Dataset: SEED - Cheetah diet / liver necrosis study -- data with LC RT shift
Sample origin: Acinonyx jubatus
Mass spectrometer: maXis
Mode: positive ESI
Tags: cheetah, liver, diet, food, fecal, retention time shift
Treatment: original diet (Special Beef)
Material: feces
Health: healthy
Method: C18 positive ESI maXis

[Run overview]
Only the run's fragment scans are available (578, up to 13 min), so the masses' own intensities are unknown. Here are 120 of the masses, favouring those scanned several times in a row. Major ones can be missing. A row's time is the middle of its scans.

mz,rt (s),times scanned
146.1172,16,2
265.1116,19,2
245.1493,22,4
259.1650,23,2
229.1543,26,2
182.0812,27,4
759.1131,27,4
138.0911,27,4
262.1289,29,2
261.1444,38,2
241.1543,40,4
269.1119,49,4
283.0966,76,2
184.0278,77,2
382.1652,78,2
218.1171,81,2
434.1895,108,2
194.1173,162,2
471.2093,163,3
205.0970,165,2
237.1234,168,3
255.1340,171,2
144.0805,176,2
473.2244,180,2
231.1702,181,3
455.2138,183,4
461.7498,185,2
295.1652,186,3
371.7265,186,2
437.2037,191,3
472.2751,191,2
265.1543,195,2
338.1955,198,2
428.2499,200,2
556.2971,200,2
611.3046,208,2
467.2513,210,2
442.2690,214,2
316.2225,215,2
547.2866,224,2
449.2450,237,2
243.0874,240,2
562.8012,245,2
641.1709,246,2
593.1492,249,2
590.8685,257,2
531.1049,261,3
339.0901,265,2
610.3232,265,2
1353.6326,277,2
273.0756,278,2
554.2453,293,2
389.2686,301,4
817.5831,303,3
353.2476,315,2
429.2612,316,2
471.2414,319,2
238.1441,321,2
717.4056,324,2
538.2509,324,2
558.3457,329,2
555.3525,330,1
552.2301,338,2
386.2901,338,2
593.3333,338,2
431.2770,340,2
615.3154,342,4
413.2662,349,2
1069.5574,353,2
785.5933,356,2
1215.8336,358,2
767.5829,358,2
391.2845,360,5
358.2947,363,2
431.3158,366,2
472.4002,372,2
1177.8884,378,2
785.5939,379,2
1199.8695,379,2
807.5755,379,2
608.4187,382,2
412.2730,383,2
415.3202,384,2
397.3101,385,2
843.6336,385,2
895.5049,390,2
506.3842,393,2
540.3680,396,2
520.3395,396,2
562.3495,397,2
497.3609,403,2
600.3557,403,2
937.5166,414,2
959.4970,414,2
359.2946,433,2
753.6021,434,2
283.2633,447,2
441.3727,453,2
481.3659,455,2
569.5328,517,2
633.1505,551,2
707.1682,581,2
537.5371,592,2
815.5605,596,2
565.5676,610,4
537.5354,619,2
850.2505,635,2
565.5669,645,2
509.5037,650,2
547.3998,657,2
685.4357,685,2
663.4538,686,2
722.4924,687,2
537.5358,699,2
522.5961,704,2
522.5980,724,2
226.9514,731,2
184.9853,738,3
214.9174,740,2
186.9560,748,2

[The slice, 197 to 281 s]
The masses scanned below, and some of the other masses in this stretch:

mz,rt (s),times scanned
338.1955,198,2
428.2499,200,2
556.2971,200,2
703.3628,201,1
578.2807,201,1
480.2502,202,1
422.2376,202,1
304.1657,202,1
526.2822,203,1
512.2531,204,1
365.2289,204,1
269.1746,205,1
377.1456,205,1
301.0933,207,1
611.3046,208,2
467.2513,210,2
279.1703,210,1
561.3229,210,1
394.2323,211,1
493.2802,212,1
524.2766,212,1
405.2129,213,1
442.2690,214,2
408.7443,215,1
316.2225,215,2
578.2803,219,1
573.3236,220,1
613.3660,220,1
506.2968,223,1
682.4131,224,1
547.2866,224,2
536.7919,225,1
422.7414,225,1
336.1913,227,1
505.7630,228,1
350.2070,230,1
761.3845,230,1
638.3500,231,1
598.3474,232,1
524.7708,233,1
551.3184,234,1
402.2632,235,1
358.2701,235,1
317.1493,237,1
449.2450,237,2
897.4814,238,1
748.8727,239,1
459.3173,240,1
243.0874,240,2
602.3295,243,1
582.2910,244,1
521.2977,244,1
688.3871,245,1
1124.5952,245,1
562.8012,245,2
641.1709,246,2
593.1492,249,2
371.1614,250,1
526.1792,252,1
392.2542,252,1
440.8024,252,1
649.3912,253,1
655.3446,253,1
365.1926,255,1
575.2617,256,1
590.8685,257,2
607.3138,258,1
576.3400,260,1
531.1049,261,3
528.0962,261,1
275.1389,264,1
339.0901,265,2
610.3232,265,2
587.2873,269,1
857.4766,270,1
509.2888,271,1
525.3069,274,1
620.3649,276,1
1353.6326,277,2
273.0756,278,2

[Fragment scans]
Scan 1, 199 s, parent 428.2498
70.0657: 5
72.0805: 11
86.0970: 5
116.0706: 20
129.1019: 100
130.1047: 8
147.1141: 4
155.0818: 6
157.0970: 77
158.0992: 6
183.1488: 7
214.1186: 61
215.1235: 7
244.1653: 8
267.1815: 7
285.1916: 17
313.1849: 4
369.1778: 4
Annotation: [M+H]+ of C19H33N5O6; a weak lead is CC(C)C(NC(=O)CN)C(=O)NCC(=O)NC(C(=O)N1CCCC1C(=O)O)C(C)C or something close to it. Confidence 0.60.
Peaks:
  70.0657 C4H8N+
  72.0805 C4H10N+
  86.0970 C5H12N+
  116.0706 C5H10NO2+
  129.1019 C6H13N2O+
  155.0818 C7H11N2O2+
  157.0970 C7H13N2O2+
  183.1488 C10H19N2O+
  214.1186 C9H16N3O3+
  244.1653 C11H22N3O3+ (loss of C8H12N2O3)
  267.1815 C13H23N4O2+ (loss of C6H11NO4)
  285.1916 C13H25N4O3+ (loss of C6H9NO3)
  369.1778 C16H25N4O6+ (loss of C3H9N)

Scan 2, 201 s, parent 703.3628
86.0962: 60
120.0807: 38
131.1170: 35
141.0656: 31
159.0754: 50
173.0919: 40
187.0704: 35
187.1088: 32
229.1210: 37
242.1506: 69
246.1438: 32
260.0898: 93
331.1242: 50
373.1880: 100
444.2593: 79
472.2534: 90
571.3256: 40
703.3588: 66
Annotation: Low-mass fragments fit 173.0919 C7H13N2O3+, 141.0656 C6H9N2O2+, 120.0807 C8H10N+, 86.0962 C5H12N+. No confident formula. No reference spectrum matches.

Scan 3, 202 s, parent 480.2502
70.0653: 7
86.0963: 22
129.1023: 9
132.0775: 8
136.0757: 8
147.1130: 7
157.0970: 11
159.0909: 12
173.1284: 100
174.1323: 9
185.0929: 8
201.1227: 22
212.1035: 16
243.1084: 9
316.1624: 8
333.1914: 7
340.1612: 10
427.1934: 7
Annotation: Low-mass fragments fit 173.1284 C8H17N2O2+, 159.0909 C10H11N2+, 157.0970 C7H13N2O2+, 147.1130 C6H15N2O2+, 136.0757 C8H10NO+, 129.1023 C6H13N2O+, 86.0963 C5H12N+, 70.0653 C4H8N+. No confident formula. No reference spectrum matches.

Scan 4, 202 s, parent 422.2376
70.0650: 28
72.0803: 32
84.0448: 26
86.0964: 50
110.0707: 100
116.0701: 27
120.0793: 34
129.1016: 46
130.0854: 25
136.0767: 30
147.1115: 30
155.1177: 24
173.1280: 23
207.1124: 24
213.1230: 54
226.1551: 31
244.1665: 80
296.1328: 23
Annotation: Low-mass fragments fit 155.1177 C8H15N2O+, 116.0701 C5H10NO2+, 110.0707 C5H8N3+, 86.0964 C5H12N+, 84.0448 C4H6NO+, 72.0803 C4H10N+, 70.0650 C4H8N+. No confident formula. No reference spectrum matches.

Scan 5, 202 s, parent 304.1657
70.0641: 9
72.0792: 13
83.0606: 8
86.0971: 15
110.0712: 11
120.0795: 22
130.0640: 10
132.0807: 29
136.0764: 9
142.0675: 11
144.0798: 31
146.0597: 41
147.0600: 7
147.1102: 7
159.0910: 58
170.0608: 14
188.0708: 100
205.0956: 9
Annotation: [M+H]+ of C16H21N3O3; a weak lead is Val-trp, CC(C)C(N)C(=O)NC(Cc1c[nH]c2ccccc12)C(=O)O or something close to it. Confidence 0.58. Class: Carboxylic acids and derivatives.
Peaks:
  70.0641 C4H8N+
  83.0606 C4H7N2+
  86.0971 C5H12N+
  110.0712 C5H8N3+ (loss of C11H14O3)
  130.0640 C9H8N+ (loss of C7H14N2O3)
  132.0807 C9H10N+ (loss of C7H12N2O3)
  136.0764 C8H10NO+ (loss of C8H12N2O2)
  144.0798 C10H10N+ (loss of C6H12N2O3)
  146.0597 C9H8NO+ (loss of C7H14N2O2)
  159.0910 C10H11N2+ (loss of C6H11NO3)
  188.0708 C11H10NO2+ (loss of C5H12N2O)

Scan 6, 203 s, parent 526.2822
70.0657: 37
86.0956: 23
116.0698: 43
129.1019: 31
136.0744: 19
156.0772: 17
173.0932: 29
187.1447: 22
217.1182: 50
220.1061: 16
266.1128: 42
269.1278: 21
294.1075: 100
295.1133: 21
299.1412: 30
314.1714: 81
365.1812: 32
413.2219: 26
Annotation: Low-mass fragments fit 129.1019 C6H13N2O+, 116.0698 C5H10NO2+, 86.0956 C5H12N+, 70.0657 C4H8N+. No confident formula. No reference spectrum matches.

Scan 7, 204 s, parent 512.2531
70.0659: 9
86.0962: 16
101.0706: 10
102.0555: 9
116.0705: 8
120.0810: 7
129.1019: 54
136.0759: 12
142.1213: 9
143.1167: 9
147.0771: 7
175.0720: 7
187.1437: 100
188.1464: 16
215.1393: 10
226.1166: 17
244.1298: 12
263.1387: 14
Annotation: Low-mass fragments fit 136.0759 C8H10NO+, 129.1019 C6H13N2O+, 120.0810 C8H10N+, 116.0705 C5H10NO2+, 102.0555 C4H8NO2+, 101.0706 C4H9N2O+, 86.0962 C5H12N+. No confident formula. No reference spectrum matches.

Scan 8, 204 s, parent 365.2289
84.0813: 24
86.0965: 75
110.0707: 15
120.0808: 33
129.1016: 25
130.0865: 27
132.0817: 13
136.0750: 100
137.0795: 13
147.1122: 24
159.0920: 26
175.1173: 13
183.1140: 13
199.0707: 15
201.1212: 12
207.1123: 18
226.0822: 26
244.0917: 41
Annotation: Low-mass fragments fit 159.0920 C10H11N2+, 147.1122 C6H15N2O2+, 130.0865 C6H12NO2+, 120.0808 C8H10N+, 110.0707 C5H8N3+, 86.0965 C5H12N+, 84.0813 C5H10N+. No confident formula. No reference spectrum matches.

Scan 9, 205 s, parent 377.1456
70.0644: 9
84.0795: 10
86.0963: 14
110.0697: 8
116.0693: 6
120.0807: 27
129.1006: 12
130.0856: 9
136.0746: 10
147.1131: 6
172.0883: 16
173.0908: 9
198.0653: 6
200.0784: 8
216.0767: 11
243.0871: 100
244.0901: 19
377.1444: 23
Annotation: [M+H]+ of C17H20N4O6, probably Riboflavin, Cc1cc2nc3c(=O)[nH]c(=O)nc-3n(CC(O)C(O)C(O)CO)c2cc1C. Confidence 0.85. Class: Pteridines and derivatives.
Peaks:
  70.0644 C4H8N+
  86.0963 C5H12N+
  120.0807 C8H10N+
  130.0856 C6H12NO2+
  136.0746 C8H10NO+
  147.1131 C6H15N2O2+
  172.0883 C12H12O+•
  198.0653 C11H8N3O+ (loss of C6H13NO5)
  216.0767 C11H10N3O2+ (loss of C6H11NO4)
  243.0871 C12H11N4O2+ (loss of C5H10O4)
  377.1444 precursor
Possible structures for C17H20N4O6 [M+H]+ (probability):
  Riboflavin, Cc1cc2nc3c(=O)[nH]c(=O)nc-3n(CC(O)C(O)C(O)CO)c2cc1C, p=85%
  none of these, p=15%

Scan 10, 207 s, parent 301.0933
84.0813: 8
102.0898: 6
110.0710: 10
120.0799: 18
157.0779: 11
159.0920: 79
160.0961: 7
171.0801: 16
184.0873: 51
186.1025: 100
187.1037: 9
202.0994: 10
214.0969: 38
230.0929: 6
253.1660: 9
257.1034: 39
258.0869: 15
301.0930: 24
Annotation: Tentatively 2-(7,8-dimethyl-2,4-dioxobenzo[g]pteridin-10-yl)acetic acid, Cc1cc2nc3c(=O)[nH]c(=O)nc-3n(CC(=O)O)c2cc1C (C14H12N4O4, [M+H]+). Confidence 0.62.
Peaks:
  110.0710 C5H8N3+ (loss of C9H5NO4)
  120.0799 C8H10N+ (loss of C6H3N3O4)
  159.0920 C10H11N2+ (loss of C4H2N2O4)
  171.0801 C12H11O+ (loss of C2H2N4O3)
  184.0873 C11H10N3+ (loss of C3H3NO4)
  186.1025 C11H12N3+ (loss of C3HNO4)
  214.0969 C12H12N3O+ (loss of C2HNO3)
  230.0929 C12H12N3O2+ (loss of C2HNO2)
  257.1034 C13H13N4O2+ (loss of CO2)
  258.0869 C13H12N3O3+ (loss of HNCO)
  301.0930 precursor
Possible structures for C14H12N4O4 [M+H]+ (probability):
  2-(7,8-dimethyl-2,4-dioxobenzo[g]pteridin-10-yl)acetic acid, Cc1cc2nc3c(=O)[nH]c(=O)nc-3n(CC(=O)O)c2cc1C, p=62%
  none of these, p=38%

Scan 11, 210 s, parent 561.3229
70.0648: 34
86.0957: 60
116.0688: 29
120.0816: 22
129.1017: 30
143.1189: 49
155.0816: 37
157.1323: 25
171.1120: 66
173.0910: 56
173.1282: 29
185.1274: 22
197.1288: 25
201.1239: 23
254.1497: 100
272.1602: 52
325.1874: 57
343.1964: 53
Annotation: Best ion formula, uncertain: C24H45N6O9+. Confidence 0.69.
Peaks:
  70.0648 C4H8N+
  86.0957 C5H12N+
  129.1017 C6H13N2O+
  155.0816 C7H11N2O2+
  171.1120 C8H15N2O2+
  173.0910 C7H13N2O3+
  173.1282 C8H17N2O2+
  185.1274 C9H17N2O2+
  197.1288 C10H17N2O2+
  201.1239 C9H17N2O3+
  254.1497 C12H20N3O3+
  272.1602 C12H22N3O4+
  325.1874 C15H25N4O4+

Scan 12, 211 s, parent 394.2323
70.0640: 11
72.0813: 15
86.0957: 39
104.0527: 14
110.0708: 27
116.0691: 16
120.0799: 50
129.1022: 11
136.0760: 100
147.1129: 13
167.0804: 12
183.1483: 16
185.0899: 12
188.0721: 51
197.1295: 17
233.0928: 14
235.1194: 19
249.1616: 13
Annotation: Best ion formula, uncertain: C20H32N3O5+. Confidence 0.56.
Peaks:
  70.0640 C4H8N+
  72.0813 C4H10N+
  86.0957 C5H12N+
  110.0708 C5H8N3+
  120.0799 C8H10N+
  129.1022 C6H13N2O+
  136.0760 C8H10NO+
  147.1129 C6H15N2O2+
  167.0804 C8H11N2O2+
  183.1483 C10H19N2O+
  235.1194 C13H17NO3+•
Possible structures for C20H31N3O5 [M+H]+ (probability):
  Tyr-Val-Leu, CC(C)CC(NC(=O)C(NC(=O)C(N)Cc1ccc(O)cc1)C(C)C)C(=O)O, p=5%
  Tyr-Leu-Val, CC(C)CC(NC(=O)C(N)Cc1ccc(O)cc1)C(=O)NC(C(=O)O)C(C)C, p=5%
  Ile-Tyr-Val, CCC(C)C(N)C(=O)NC(Cc1ccc(O)cc1)C(=O)NC(C(=O)O)C(C)C, p=4%
  Val-Tyr-Ile, CCC(C)C(NC(=O)C(Cc1ccc(O)cc1)NC(=O)C(N)C(C)C)C(=O)O, p=3%
  none of these, p=83%

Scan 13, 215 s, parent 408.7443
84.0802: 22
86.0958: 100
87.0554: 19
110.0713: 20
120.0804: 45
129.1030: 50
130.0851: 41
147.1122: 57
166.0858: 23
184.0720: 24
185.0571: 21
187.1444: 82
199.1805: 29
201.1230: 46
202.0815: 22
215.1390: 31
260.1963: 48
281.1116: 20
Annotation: Low-mass fragments fit 147.1122 C6H15N2O2+, 120.0804 C8H10N+, 110.0713 C5H8N3+, 87.0554 C3H7N2O+, 86.0958 C5H12N+, 84.0802 C5H10N+. No confident formula. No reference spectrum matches.

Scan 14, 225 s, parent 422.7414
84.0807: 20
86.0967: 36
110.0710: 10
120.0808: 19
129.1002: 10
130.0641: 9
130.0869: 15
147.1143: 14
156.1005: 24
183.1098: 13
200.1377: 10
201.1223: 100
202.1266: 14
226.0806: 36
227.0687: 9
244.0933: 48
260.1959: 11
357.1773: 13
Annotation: Low-mass fragments fit 120.0808 C8H10N+, 110.0710 C5H8N3+, 86.0967 C5H12N+, 84.0807 C5H10N+. No confident formula. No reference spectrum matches.

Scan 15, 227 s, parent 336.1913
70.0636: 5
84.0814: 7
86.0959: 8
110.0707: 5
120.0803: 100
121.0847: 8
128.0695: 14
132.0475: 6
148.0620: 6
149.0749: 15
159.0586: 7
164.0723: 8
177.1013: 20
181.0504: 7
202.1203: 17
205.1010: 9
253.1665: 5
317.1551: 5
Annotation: Ion C17H26N3O4+, likely [M+H]+ of C17H25N3O4; structure open. Confidence 0.78.
Peaks:
  84.0814 C5H10N+
  86.0959 C5H12N+
  110.0707 C5H8N3+
  120.0803 C8H10N+
  128.0695 C6H10NO2+
  177.1013 C10H13N2O+ (loss of C7H13NO3)
  205.1010 C16H13+
Possible structures for C17H25N3O4 [M+H]+ (probability):
  Phe-Ala-Val, CC(NC(=O)C(N)Cc1ccccc1)C(=O)NC(C(=O)O)C(C)C, p=21%
  Gly-Phe-Leu, CC(C)CC(NC(=O)C(Cc1ccccc1)NC(=O)CN)C(=O)O, p=10%
  Phe-Gly-Ile, CCC(C)C(NC(=O)CNC(=O)C(N)Cc1ccccc1)C(=O)O, p=7%
  Phe-Gly-Leu, CC(C)CC(NC(=O)CNC(=O)C(N)Cc1ccccc1)C(=O)O, p=6%
  Gly-Phe-Ile, CCC(C)C(NC(=O)C(Cc1ccccc1)NC(=O)CN)C(=O)O, p=5%
  none of these, p=51%

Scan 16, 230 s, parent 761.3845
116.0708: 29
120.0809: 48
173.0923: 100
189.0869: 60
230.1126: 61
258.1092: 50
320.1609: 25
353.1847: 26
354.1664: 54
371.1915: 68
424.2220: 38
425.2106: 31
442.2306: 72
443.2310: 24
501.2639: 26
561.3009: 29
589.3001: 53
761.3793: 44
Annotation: Ion C35H53N8O11+, likely [M+H]+ of C35H52N8O11; structure open. Confidence 0.78.
Peaks:
  116.0708 C5H10NO2+
  120.0809 C8H10N+
  173.0923 C7H13N2O3+
  189.0869 C7H13N2O4+
  230.1126 C9H16N3O4+
  353.1847 C21H25N2O3+
  424.2220 C24H30N3O4+
  761.3793 precursor

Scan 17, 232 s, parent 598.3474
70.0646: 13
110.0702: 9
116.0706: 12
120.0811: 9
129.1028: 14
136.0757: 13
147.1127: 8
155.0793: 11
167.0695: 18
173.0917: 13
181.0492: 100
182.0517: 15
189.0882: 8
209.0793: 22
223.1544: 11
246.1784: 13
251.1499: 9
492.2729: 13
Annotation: Low-mass fragments fit 173.0917 C7H13N2O3+, 147.1127 C6H15N2O2+, 136.0757 C8H10NO+, 129.1028 C6H13N2O+, 120.0811 C8H10N+, 116.0706 C5H10NO2+, 70.0646 C4H8N+. No confident formula. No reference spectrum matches.

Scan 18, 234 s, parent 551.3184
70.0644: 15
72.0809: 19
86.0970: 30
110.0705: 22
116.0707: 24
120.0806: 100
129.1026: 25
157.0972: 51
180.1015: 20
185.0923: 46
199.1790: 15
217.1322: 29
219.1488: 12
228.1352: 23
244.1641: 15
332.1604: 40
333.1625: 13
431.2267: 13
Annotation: Best ion formula, uncertain: C26H43N6O7+. This spectrum alone may not be enough to confirm it. Confidence 0.52.
Peaks:
  70.0644 C4H8N+
  72.0809 C4H10N+
  86.0970 C5H12N+
  110.0705 C5H8N3+
  116.0707 C5H10NO2+
  120.0806 C8H10N+
  129.1026 C6H13N2O+
  157.0972 C7H13N2O2+
  180.1015 C10H14NO2+
  185.0923 C8H13N2O3+
  219.1488 C13H19N2O+
  332.1604 C17H22N3O4+
  431.2267 C22H31N4O5+ (loss of C4H12N2O2)

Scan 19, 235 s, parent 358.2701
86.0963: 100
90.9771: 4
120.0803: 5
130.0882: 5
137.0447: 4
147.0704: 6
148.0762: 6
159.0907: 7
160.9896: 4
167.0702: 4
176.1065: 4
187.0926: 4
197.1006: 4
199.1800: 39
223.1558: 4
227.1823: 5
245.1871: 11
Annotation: Ion C18H36N3O4+, likely [M+H]+ of C18H35N3O4; structure open. Confidence 0.93.
Peaks:
  86.0963 C5H12N+
  120.0803 C8H10N+
  148.0762 C9H10NO+
  159.0907 C10H11N2+
  176.1065 C11H14NO+
  199.1800 C11H23N2O+ (loss of C7H13NO3)
  245.1871 C15H23N3+•
Possible structures for C18H35N3O4 [M+H]+ (probability):
  Leu-leu-leu, CC(C)CC(N)C(=O)NC(CC(C)C)C(=O)NC(CC(C)C)C(=O)O, p=15%
  Ile-Ile-Ile, CCC(C)C(N)C(=O)NC(C(=O)NC(C(=O)O)C(C)CC)C(C)CC, p=4%
  none of these, p=81%

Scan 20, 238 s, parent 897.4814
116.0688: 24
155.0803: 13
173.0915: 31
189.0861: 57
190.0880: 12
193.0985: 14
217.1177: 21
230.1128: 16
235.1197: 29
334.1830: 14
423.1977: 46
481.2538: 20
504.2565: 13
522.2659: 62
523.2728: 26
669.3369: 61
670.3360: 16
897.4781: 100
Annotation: Low-mass fragments fit 173.0915 C7H13N2O3+. No confident formula. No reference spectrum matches.

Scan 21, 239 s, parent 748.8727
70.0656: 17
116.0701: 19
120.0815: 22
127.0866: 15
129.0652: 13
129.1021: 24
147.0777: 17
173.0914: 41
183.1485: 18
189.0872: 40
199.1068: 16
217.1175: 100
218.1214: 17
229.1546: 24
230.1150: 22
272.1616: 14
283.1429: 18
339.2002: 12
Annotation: Low-mass fragments fit 173.0914 C7H13N2O3+, 129.1021 C6H13N2O+, 129.0652 C5H9N2O2+, 127.0866 C6H11N2O+, 116.0701 C5H10NO2+, 70.0656 C4H8N+. No confident formula. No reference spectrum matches.

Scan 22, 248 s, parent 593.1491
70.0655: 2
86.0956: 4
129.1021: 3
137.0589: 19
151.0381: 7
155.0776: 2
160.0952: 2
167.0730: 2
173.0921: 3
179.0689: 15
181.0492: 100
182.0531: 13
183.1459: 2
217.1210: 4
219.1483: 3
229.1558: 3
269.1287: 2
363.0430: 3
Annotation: Best ion formula, uncertain: C27H29O15+. This ion alone may not settle the call. Confidence 0.54.
Peaks:
  137.0589 C8H9O2+
  151.0381 C8H7O3+
  181.0492 C9H9O4+
  217.1210 C14H17O2+

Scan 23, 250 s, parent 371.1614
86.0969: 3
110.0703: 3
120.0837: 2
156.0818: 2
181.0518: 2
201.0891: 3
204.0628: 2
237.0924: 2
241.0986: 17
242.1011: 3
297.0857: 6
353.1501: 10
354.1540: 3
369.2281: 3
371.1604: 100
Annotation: Best ion formula, uncertain: C20H23N2O5+. A better scan would help confirm this.

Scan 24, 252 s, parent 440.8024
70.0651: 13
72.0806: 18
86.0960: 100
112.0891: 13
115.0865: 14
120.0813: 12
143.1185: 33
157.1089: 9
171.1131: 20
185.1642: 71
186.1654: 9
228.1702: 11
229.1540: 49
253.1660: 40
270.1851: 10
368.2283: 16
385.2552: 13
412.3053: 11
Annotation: Low-mass fragments fit 120.0813 C8H10N+, 115.0865 C5H11N2O+, 86.0960 C5H12N+, 72.0806 C4H10N+, 70.0651 C4H8N+. No confident formula. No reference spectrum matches.

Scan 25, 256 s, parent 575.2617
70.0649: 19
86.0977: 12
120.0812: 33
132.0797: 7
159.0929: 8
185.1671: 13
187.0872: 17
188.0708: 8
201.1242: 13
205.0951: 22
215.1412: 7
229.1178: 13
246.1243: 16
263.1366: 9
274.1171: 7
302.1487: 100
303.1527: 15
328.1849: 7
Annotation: Best ion formula, uncertain: C30H35N6O6+. Confidence 0.50.
Peaks:
  70.0649 C4H8N+
  120.0812 C8H10N+
  132.0797 C9H10N+
  187.0872 C11H11N2O+
  188.0708 C11H10NO2+
  229.1178 C10H17N2O4+
  302.1487 C16H20N3O3+
Possible structures for C30H34N6O6 [M+H]+ (probability):
  NC(CO)C(=O)NC(Cc1c[nH]c2ccccc12)C(=O)N1CCCC1C(=O)NC(Cc1c[nH]c2ccccc12)C(=O)O (in silico), p=10%
  none of these, p=90%

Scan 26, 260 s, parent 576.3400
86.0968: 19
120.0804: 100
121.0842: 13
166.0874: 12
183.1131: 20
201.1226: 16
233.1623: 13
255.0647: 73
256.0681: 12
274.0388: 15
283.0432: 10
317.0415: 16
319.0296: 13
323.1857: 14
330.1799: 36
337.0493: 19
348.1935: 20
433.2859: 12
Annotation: Ion C29H46N5O7+, likely [M+H]+ of C29H45N5O7; structure open. A better scan would help confirm this. Confidence 0.74.
Peaks:
  86.0968 C5H12N+
  120.0804 C8H10N+
  183.1131 C9H15N2O2+
  201.1226 C9H17N2O3+
  255.0647 C15H11O4+
  330.1799 C18H24N3O3+
  348.1935 C20H28O5+•
  433.2859 C28H37N2O2+

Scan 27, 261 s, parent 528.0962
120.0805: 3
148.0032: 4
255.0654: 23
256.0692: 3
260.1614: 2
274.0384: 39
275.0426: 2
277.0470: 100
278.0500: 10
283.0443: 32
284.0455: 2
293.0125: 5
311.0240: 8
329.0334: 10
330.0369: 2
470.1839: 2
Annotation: Candidate ion formulas, none certain: C19H23NNaO15+ 0.17. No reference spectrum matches.

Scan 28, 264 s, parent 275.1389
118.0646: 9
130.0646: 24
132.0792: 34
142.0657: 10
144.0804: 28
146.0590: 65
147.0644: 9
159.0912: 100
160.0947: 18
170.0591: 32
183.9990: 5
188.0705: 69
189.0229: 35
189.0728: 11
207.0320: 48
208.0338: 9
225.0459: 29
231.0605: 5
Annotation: [M+H]+ of C15H18N2O3; a weak lead is C4:0 N-Acyl Tryptophan, CCCC(=O)NC(Cc1c[nH]c2ccccc12)C(=O)O or something close to it. The candidate was generated in silico. Confidence 0.51.
Peaks:
  118.0646 C8H8N+ (loss of C7H11NO3)
  130.0646 C9H8N+ (loss of C6H11NO3)
  142.0657 C10H8N+ (loss of C5H11NO3)
  144.0804 C10H10N+ (loss of C5H9NO3)
  146.0590 C9H8NO+ (loss of C6H11NO2)
  159.0912 C10H11N2+ (loss of C5H8O3)
  170.0591 C11H8NO+ (loss of C4H11NO2)
  188.0705 C11H10NO2+ (loss of C4H9NO)

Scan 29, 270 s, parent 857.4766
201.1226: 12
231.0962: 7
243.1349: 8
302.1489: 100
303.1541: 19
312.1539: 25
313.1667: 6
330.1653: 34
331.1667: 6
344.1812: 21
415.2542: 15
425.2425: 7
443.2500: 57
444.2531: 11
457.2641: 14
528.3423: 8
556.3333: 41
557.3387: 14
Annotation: Best ion formula, uncertain: C42H65N8O11+. Confidence 0.65.
Peaks:
  201.1226 C9H17N2O3+
  243.1349 C12H15N6+
  302.1489 C16H20N3O3+
  312.1539 C14H22N3O5+
  556.3333 C26H46N5O8+

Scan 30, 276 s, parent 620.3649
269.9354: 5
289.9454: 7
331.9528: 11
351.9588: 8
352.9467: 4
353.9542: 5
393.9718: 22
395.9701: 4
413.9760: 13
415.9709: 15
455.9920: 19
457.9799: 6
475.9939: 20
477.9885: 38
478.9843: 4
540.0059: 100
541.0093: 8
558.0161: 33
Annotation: Composition C31H50N5O8+; not identified further. A better scan would help confirm this. Some main peaks are unassigned, so the spectrum may be mixed.

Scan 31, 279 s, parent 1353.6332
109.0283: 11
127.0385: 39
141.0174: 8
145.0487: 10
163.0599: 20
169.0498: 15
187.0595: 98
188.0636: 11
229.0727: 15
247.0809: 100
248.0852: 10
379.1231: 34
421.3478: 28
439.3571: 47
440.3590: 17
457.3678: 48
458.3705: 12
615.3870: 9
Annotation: Best ion formula, uncertain: C63H101O31+. Confidence 0.89.
Peaks:
  109.0283 C6H5O2+
  127.0385 C6H7O3+
  141.0174 C6H5O4+
  145.0487 C6H9O4+
  163.0599 C6H11O5+
  169.0498 C8H9O4+
  187.0595 C8H11O5+
  247.0809 C10H15O7+
  379.1231 C15H23O11+
  439.3571 C30H47O2+
  457.3678 C30H49O3+

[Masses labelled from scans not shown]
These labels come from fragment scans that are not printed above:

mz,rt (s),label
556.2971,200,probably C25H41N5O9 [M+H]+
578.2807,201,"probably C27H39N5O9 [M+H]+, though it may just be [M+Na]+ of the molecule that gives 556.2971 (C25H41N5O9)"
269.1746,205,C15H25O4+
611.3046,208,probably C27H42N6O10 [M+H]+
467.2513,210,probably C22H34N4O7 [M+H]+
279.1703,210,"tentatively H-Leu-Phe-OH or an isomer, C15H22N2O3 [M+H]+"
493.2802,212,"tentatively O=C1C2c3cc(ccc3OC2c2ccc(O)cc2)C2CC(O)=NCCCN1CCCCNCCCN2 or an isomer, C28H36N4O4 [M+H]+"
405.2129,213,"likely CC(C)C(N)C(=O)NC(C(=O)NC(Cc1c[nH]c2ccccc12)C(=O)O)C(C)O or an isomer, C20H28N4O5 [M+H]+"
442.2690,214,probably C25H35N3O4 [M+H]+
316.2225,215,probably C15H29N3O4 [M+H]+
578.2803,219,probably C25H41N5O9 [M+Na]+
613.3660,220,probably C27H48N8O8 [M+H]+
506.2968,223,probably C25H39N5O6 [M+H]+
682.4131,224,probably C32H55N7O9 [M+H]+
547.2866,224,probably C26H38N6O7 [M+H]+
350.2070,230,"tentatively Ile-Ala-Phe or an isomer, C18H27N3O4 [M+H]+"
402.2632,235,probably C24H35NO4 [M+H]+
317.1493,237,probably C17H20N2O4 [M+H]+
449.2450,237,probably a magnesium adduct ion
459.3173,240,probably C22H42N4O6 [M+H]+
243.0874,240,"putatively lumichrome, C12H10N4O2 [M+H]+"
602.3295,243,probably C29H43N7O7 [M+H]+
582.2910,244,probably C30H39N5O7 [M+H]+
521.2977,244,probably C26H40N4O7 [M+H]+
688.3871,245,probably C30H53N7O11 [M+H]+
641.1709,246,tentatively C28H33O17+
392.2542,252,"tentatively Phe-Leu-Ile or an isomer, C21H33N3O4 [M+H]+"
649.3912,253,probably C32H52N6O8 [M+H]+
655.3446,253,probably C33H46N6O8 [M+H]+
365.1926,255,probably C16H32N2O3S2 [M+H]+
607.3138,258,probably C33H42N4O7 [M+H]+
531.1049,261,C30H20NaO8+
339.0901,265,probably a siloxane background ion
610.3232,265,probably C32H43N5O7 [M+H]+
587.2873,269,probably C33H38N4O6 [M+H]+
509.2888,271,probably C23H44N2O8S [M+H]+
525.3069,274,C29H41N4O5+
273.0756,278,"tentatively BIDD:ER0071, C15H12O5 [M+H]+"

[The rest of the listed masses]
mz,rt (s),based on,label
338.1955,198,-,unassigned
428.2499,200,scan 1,"tentatively CC(C)C(NC(=O)CN)C(=O)NCC(=O)NC(C(=O)N1CCCC1C(=O)O)C(C)C or an isomer, C19H33N5O6 [M+H]+"
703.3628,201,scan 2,unassigned
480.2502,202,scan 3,unassigned
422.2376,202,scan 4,unassigned
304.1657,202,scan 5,"tentatively Val-trp or an isomer, C16H21N3O3 [M+H]+"
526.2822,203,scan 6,unassigned
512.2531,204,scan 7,unassigned
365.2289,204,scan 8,unassigned
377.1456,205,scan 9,"likely Riboflavin, C17H20N4O6 [M+H]+"
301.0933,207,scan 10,"tentatively 2-(7,8-dimethyl-2,4-dioxobenzo[g]pteridin-10-yl)acetic acid, C14H12N4O4 [M+H]+"
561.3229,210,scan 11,tentatively C24H45N6O9+
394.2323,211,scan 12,tentatively C20H32N3O5+
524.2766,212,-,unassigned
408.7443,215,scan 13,unassigned
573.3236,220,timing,probably [M+NH4]+ of the molecule that gives 578.2803 (C25H41N5O9)
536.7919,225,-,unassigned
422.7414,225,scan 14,unassigned
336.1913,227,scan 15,probably C17H25N3O4 [M+H]+
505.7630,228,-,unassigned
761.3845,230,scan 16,probably C35H52N8O11 [M+H]+
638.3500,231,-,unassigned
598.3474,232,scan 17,unassigned
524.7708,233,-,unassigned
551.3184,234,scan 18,tentatively C26H43N6O7+
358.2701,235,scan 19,probably C18H35N3O4 [M+H]+
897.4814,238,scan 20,unassigned
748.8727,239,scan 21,unassigned
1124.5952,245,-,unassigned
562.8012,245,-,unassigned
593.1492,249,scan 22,tentatively C27H29O15+
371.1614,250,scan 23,tentatively C20H23N2O5+
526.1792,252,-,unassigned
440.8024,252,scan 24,unassigned
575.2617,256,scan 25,tentatively C30H35N6O6+
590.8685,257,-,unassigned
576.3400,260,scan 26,probably C29H45N5O7 [M+H]+
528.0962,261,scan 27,unassigned
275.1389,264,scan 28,"tentatively C4:0 N-Acyl Tryptophan or an isomer, C15H18N2O3 [M+H]+"
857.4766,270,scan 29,tentatively C42H65N8O11+
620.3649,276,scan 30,probably C31H50N5O8+ (the spectrum may be mixed)
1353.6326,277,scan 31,tentatively C63H101O31+

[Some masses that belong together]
- At 219 s, 2 masses probably come from one molecule, C25H41N5O9: 578.2803 [M+Na]+ and 573.3236 [M+NH4]+.